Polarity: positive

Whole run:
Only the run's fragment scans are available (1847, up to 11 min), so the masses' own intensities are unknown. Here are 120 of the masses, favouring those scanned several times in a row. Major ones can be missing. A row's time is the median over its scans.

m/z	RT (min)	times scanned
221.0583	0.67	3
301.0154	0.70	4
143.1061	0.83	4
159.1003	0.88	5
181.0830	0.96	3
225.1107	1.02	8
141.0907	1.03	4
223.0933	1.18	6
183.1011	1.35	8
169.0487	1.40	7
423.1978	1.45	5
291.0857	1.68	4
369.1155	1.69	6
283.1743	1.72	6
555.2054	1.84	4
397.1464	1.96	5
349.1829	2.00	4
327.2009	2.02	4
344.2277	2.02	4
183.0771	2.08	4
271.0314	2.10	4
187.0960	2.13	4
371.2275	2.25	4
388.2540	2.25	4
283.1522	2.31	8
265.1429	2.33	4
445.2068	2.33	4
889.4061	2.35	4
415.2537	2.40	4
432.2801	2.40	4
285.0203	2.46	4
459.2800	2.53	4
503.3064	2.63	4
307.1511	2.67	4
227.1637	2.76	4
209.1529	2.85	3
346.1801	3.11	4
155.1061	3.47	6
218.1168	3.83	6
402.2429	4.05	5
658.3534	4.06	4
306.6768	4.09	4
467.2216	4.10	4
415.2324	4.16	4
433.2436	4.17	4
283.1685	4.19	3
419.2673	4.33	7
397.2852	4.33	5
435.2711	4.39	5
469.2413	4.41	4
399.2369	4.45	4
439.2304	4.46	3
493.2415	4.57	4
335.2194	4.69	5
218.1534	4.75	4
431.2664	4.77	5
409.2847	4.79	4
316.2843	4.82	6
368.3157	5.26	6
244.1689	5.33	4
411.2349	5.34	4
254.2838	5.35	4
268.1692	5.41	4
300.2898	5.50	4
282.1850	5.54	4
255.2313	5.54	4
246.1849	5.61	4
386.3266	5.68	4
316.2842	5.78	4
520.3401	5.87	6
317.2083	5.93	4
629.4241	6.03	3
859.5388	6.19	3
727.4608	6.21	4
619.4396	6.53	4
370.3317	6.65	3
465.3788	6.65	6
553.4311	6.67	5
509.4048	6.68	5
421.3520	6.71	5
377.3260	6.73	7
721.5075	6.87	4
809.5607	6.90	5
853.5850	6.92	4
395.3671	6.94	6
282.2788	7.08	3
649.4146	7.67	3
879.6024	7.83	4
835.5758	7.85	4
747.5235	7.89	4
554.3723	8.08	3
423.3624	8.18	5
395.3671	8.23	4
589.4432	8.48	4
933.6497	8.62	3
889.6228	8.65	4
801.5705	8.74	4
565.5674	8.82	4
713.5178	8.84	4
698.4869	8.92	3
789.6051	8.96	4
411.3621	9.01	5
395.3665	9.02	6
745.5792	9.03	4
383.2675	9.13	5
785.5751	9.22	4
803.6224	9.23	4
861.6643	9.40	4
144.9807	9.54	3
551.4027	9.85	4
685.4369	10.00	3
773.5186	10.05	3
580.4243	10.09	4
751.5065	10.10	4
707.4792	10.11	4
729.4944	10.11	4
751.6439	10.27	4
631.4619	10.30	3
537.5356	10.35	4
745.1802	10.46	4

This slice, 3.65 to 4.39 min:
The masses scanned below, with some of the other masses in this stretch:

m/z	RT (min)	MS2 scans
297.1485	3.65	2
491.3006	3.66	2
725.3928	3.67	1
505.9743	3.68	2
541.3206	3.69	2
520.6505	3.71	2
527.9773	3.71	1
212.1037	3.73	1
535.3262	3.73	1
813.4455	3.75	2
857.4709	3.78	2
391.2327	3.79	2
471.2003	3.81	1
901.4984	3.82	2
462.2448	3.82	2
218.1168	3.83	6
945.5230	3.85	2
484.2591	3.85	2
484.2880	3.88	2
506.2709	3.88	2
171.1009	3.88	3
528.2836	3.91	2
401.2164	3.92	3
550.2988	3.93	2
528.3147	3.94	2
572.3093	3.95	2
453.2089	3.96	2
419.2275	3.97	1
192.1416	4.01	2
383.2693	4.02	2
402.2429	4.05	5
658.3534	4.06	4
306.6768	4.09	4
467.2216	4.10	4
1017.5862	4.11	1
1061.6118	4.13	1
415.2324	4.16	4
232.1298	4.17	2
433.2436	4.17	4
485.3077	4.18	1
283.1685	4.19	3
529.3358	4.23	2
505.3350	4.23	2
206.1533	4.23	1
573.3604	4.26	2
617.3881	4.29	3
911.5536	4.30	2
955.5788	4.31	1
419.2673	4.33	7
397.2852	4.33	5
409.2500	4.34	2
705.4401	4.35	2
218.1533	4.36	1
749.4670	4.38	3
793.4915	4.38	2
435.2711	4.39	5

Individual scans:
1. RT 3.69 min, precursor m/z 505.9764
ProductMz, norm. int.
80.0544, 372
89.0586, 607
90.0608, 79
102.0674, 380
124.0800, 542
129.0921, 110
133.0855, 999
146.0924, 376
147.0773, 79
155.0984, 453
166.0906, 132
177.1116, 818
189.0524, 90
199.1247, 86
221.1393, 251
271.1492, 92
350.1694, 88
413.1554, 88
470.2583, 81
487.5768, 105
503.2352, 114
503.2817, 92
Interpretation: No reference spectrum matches. Formula: undetermined. By mass alone: 133.0855 C6H13O3+, 89.0586 C4H9O2+. Often a marker: 133.0855 (polyethylene glycol unit), 89.0586 (polyethylene glycol unit); isomers are possible.

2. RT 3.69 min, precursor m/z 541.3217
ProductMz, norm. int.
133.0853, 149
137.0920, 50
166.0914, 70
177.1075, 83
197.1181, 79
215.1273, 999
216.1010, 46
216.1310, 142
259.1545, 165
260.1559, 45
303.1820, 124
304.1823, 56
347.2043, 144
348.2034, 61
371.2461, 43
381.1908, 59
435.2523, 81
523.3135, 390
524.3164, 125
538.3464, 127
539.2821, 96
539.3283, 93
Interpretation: Tentative composition C25H49O12+. A better scan would help confirm this. Confidence 0.69.
Candidates for C25H48O12 [M+H]+, with the chance of each: O=C(O)CCCCCCCC(=O)OCCOCCOCCOCCOCCOCCOCCOCCO (in silico): 11%; none of these: 89%
Fragment ions: m/z 133.0853 C6H13O3+; m/z 215.1273 C11H19O4+; m/z 347.2043 C17H31O7+

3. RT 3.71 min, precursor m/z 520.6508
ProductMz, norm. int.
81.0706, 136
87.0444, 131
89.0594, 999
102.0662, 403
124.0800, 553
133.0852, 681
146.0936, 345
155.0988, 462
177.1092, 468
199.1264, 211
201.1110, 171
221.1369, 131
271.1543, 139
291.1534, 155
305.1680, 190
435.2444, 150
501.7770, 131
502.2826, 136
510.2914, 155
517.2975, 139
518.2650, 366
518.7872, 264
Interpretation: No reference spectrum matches. Formula: undetermined. By mass alone: 89.0594 C4H9O2+, 87.0444 C4H7O2+. Often a marker: 89.0594 (polyethylene glycol unit); isomers are possible.

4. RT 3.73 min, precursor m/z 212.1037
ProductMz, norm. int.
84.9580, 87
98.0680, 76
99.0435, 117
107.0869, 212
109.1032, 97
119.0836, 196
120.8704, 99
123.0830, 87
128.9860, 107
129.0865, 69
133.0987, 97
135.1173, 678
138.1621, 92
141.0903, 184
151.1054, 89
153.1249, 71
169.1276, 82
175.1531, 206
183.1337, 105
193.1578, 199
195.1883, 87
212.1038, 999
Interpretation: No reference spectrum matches. Formula: undetermined.

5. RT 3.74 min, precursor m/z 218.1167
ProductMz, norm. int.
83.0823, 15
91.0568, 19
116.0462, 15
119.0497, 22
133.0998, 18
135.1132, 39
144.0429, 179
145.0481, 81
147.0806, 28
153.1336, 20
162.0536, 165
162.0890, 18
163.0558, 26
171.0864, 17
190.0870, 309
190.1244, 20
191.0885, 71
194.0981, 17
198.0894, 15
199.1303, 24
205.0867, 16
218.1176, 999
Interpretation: Tentative composition C13H16NO2+. A better scan would help confirm this.

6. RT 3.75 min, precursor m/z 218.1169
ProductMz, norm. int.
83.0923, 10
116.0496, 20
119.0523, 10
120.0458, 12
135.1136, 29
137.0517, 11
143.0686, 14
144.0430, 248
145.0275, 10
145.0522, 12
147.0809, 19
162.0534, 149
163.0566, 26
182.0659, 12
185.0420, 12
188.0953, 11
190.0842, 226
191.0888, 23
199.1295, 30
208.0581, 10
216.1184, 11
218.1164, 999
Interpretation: Ion C13H16NO2+, likely [M+H]+ of C13H15NO2; structure open. A better scan would help confirm this. Confidence 0.71.
Fragment ions: m/z 116.0496 C8H6N+; m/z 144.0430 C9H6NO+ loss of C4H10O; m/z 145.0275 C9H5O2+ loss of C4H11N; m/z 162.0534 C9H8NO2+ loss of C4H8; m/z 218.1164 C13H16NO2+ (precursor)

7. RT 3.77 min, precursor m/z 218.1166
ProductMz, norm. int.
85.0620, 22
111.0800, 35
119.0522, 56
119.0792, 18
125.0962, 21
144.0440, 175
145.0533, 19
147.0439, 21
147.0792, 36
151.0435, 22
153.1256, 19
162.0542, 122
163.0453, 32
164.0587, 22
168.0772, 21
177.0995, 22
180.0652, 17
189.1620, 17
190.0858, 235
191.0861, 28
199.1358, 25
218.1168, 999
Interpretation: Ion C13H16NO2+, likely [M+H]+ of C13H15NO2; structure open. Confidence 0.77.
Fragment ions: m/z 111.0800 C7H11O+; m/z 125.0962 C8H13O+ loss of C5H3NO; m/z 144.0440 C9H6NO+ loss of C4H10O; m/z 147.0439 C9H7O2+ loss of C4H9N; m/z 147.0792 C10H11O+ loss of C3H5NO; m/z 162.0542 C9H8NO2+ loss of C4H8; m/z 190.0858 C11H12NO2+ loss of C2H4; m/z 218.1168 C13H16NO2+ (precursor)

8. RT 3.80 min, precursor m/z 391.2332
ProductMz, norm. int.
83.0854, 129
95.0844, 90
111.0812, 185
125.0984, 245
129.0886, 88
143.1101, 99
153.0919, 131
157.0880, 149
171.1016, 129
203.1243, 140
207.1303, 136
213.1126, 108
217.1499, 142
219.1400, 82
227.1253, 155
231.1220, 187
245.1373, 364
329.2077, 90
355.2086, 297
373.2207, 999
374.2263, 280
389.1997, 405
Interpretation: Tentative composition C19H35O8+. A better scan would help confirm this. Confidence 0.74.
Candidates for C19H34O8 [M+H]+, with the chance of each: CCC(CC(C)C(=O)OCC(O)COC(=O)CCCCCCO)C(=O)OC: 13%; none of these: 87%
Fragment ions: m/z 83.0854 C6H11+; m/z 95.0844 C7H11+; m/z 171.1016 C9H15O3+; m/z 231.1220 C11H19O5+; m/z 245.1373 C12H21O5+; m/z 355.2086 C19H31O6+ loss of 2 H2O; m/z 373.2207 C19H33O7+ loss of H2O

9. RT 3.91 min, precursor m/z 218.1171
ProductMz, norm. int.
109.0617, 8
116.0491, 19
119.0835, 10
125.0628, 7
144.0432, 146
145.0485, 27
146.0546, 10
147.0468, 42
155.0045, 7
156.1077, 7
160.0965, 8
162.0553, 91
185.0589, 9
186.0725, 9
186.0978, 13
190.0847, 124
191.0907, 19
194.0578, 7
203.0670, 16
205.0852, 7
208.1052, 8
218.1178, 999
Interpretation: Ion C13H16NO2+, likely [M+H]+ of C13H15NO2; structure open. A better scan would help confirm this. Confidence 0.71.
Fragment ions: m/z 116.0491 C8H6N+; m/z 144.0432 C9H6NO+ loss of C4H10O; m/z 190.0847 C11H12NO2+ loss of C2H4; m/z 218.1178 C13H16NO2+ (precursor)

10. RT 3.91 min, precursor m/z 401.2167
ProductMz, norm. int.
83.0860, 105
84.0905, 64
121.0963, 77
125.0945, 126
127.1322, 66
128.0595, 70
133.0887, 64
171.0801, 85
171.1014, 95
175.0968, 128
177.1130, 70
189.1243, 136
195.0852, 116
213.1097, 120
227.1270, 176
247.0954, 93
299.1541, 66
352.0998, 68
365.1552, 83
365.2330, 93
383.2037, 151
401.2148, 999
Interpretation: Tentative composition C20H33O8+. A better scan would help confirm this.

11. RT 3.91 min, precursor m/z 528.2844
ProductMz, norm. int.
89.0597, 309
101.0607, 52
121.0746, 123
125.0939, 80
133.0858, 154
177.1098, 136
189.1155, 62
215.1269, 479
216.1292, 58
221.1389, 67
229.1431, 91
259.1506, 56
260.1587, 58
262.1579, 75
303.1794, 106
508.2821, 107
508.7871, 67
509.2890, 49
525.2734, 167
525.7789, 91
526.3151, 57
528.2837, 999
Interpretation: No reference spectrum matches. Formula: undetermined. By mass alone: 133.0858 C6H13O3+, 89.0597 C4H9O2+. Often a marker: 133.0858 (polyethylene glycol unit), 89.0597 (polyethylene glycol unit); isomers are possible.

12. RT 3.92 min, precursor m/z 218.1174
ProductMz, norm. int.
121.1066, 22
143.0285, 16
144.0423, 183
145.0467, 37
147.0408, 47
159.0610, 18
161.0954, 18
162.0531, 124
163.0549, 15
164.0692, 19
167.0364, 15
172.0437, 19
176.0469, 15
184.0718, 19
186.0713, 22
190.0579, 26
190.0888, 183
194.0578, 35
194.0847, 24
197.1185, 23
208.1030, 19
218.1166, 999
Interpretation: Tentative composition C13H16NO2+.

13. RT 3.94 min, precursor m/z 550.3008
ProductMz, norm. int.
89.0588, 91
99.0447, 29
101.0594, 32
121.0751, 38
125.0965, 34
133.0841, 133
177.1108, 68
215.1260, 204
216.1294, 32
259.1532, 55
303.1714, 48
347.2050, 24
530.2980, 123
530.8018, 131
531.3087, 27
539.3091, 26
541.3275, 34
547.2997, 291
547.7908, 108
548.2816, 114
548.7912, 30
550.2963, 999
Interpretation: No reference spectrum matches. Formula: undetermined. By mass alone: 121.0751 C7H9N2+, 101.0594 C5H9O2+, 89.0588 C4H9O2+. Often a marker: 89.0588 (polyethylene glycol unit); isomers are possible.

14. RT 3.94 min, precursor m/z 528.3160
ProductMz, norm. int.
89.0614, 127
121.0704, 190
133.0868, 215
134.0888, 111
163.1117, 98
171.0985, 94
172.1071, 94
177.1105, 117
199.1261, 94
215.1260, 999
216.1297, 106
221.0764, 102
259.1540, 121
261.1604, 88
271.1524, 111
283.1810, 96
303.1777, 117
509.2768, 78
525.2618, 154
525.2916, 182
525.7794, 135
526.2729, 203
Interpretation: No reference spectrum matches. Formula: undetermined. By mass alone: 172.1071 C7H14N3O2+, 163.1117 C11H15O+.

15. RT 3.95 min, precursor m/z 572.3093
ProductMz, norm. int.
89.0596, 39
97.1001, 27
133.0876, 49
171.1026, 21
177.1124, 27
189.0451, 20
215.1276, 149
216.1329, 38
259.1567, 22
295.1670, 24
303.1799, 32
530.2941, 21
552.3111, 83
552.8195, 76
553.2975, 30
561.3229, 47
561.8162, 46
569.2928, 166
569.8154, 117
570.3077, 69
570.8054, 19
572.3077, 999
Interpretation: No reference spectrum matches. Formula: undetermined. By mass alone: 97.1001 C7H13+, 89.0596 C4H9O2+. Often a marker: 89.0596 (polyethylene glycol unit); isomers are possible.

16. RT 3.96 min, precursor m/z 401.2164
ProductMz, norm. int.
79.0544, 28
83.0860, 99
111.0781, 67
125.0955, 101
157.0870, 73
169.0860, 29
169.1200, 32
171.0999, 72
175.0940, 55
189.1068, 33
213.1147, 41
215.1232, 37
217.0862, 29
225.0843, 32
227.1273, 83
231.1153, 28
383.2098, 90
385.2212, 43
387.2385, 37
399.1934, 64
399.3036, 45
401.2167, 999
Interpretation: Tentative composition C20H33O8+.

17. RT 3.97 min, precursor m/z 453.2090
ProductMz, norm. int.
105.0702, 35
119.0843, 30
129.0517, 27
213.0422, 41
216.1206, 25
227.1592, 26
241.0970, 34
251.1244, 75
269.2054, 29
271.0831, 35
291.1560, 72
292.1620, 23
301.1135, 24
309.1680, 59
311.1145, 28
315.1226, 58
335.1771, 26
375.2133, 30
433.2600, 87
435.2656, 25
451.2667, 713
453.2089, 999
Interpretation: Tentative composition C21H34NaO9+.

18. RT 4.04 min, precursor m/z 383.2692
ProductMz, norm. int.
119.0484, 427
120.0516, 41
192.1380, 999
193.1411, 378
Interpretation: Ion formula C24H35N2O2+; adduct and structure open. Confidence 1.00. Likely class: Benzene and substituted derivatives.
Fragment ions: m/z 119.0484 C8H7O+; m/z 192.1380 C12H18NO+

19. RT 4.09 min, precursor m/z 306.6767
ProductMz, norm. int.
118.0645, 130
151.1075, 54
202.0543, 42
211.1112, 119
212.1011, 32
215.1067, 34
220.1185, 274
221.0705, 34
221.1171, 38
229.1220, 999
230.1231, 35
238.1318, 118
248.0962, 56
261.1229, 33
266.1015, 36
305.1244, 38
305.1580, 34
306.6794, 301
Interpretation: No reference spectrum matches. Formula: undetermined.

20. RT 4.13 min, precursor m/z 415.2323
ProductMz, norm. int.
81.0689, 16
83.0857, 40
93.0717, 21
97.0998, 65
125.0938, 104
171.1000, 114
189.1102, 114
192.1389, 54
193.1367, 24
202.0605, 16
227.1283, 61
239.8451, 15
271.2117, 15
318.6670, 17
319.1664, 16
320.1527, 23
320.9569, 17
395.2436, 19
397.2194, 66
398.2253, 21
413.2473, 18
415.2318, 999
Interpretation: Ion formula C21H35O8+; adduct and structure open. Another ion of the same compound would help confirm this.

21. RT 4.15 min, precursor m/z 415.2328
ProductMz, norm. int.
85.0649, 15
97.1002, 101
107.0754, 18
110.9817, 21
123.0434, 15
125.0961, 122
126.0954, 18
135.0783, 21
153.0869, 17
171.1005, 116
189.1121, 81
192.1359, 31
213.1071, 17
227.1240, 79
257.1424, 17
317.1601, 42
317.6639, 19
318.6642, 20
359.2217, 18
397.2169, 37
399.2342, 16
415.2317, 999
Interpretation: Tentative composition C21H35O8+. A better scan would help confirm this.

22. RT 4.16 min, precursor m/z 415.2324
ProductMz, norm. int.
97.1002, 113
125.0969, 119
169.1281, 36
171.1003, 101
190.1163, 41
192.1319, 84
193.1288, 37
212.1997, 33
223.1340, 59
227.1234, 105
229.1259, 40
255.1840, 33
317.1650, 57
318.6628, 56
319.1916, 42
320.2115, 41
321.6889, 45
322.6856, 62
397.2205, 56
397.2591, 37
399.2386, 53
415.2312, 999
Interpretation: Tentative composition C21H35O8+. A better scan would help confirm this.

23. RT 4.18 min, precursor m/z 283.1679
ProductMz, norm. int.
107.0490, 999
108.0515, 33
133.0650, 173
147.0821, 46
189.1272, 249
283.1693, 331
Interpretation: Ion formula C19H23O2+; adduct and structure open. A better scan would help confirm this. Confidence 0.90.
Fragment ions: m/z 107.0490 C7H7O+; m/z 133.0650 C9H9O+; m/z 189.1272 C13H17O+ loss of C6H6O; m/z 283.1693 C19H23O2+ (precursor)

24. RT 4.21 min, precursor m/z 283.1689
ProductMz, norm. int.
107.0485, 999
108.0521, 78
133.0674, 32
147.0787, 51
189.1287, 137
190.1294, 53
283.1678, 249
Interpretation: Ion formula C19H23O2+; adduct and structure open. A better scan would help confirm this. Confidence 0.91.
Fragment ions: m/z 107.0485 C7H7O+; m/z 283.1678 C19H23O2+ (precursor)

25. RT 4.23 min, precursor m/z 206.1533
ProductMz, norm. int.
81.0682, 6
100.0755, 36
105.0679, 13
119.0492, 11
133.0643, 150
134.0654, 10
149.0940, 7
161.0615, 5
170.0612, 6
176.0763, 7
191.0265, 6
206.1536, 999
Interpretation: Ion C13H20NO+, likely [M+H]+ of C13H19NO; structure open. Confidence 0.97.
Fragment ions: m/z 100.0755 C5H10NO+; m/z 119.0492 C8H7O+ loss of C5H13N; m/z 133.0643 C9H9O+ loss of C4H11N; m/z 206.1536 C13H20NO+ (precursor)

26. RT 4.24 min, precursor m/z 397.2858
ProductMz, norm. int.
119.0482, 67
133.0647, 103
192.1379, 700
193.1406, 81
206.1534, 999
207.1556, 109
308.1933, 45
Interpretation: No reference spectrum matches. Formula candidates: C25H37N2O2+, score 0.16.

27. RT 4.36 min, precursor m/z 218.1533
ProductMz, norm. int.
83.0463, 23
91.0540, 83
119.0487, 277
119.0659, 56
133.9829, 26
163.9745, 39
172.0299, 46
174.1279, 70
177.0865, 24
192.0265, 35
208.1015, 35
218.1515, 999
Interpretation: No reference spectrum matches. Formula candidates: C14H20NO+, score 0.19. By mass alone: 91.0540 C7H7+. Often a marker: 91.0540 (benzyl or tropylium); isomers are possible.

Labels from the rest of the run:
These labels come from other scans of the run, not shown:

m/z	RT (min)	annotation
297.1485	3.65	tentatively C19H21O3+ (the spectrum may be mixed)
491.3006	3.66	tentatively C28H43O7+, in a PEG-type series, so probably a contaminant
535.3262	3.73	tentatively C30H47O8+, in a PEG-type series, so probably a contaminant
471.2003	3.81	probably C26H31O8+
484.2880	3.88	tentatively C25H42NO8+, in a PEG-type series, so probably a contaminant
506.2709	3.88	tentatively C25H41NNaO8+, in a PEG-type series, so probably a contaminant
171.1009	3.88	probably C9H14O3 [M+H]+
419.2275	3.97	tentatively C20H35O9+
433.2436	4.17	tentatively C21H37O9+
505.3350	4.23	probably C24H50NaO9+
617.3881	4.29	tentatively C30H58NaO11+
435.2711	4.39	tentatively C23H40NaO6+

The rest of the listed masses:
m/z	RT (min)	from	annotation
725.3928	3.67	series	probably an ethoxylated polymer, in a series 44.026 Da apart in neutral mass
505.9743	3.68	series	probably an ethoxylated polymer, in a series 44.026 Da apart in neutral mass
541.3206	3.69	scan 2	tentatively C25H49O12+, in a PEG-type series, so probably a contaminant
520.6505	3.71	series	probably an ethoxylated polymer, in a series 44.026 Da apart in neutral mass
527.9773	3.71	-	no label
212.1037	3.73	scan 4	no label
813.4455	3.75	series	probably an ethoxylated polymer, in a series 44.026 Da apart in neutral mass
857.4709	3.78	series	probably an ethoxylated polymer, in a series 44.026 Da apart in neutral mass
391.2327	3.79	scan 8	tentatively C19H35O8+
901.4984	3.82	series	probably an ethoxylated polymer, in a series 44.026 Da apart in neutral mass
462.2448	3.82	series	probably an ethoxylated polymer, in a series 44.026 Da apart in neutral mass
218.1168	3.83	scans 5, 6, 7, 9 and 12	probably C13H15NO2 [M+H]+
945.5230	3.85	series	probably an ethoxylated polymer, in a series 44.026 Da apart in neutral mass
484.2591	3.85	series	probably an ethoxylated polymer, in a series 44.026 Da apart in neutral mass
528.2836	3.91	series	probably an ethoxylated polymer, in a series 44.026 Da apart in neutral mass
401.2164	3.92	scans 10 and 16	tentatively C20H33O8+
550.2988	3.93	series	probably an ethoxylated polymer, in a series 44.026 Da apart in neutral mass
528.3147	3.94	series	probably an ethoxylated polymer, in a series 44.026 Da apart in neutral mass
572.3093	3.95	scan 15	no label
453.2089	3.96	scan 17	tentatively C21H34NaO9+
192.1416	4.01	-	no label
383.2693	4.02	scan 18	C24H35N2O2+
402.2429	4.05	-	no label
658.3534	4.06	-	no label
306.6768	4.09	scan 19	no label
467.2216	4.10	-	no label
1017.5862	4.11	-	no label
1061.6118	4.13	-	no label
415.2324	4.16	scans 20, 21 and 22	probably C21H35O8+
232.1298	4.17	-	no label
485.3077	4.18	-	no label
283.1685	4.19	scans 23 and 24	probably C19H23O2+
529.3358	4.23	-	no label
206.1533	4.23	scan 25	probably C13H19NO [M+H]+
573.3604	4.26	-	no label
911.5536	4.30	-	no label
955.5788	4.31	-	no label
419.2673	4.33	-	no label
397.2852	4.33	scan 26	no label
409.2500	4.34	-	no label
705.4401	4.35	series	probably an ethoxylated polymer, in a series 44.026 Da apart in neutral mass
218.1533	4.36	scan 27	no label
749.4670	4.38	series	probably an ethoxylated polymer, in a series 44.026 Da apart in neutral mass
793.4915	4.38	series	probably an ethoxylated polymer, in a series 44.026 Da apart in neutral mass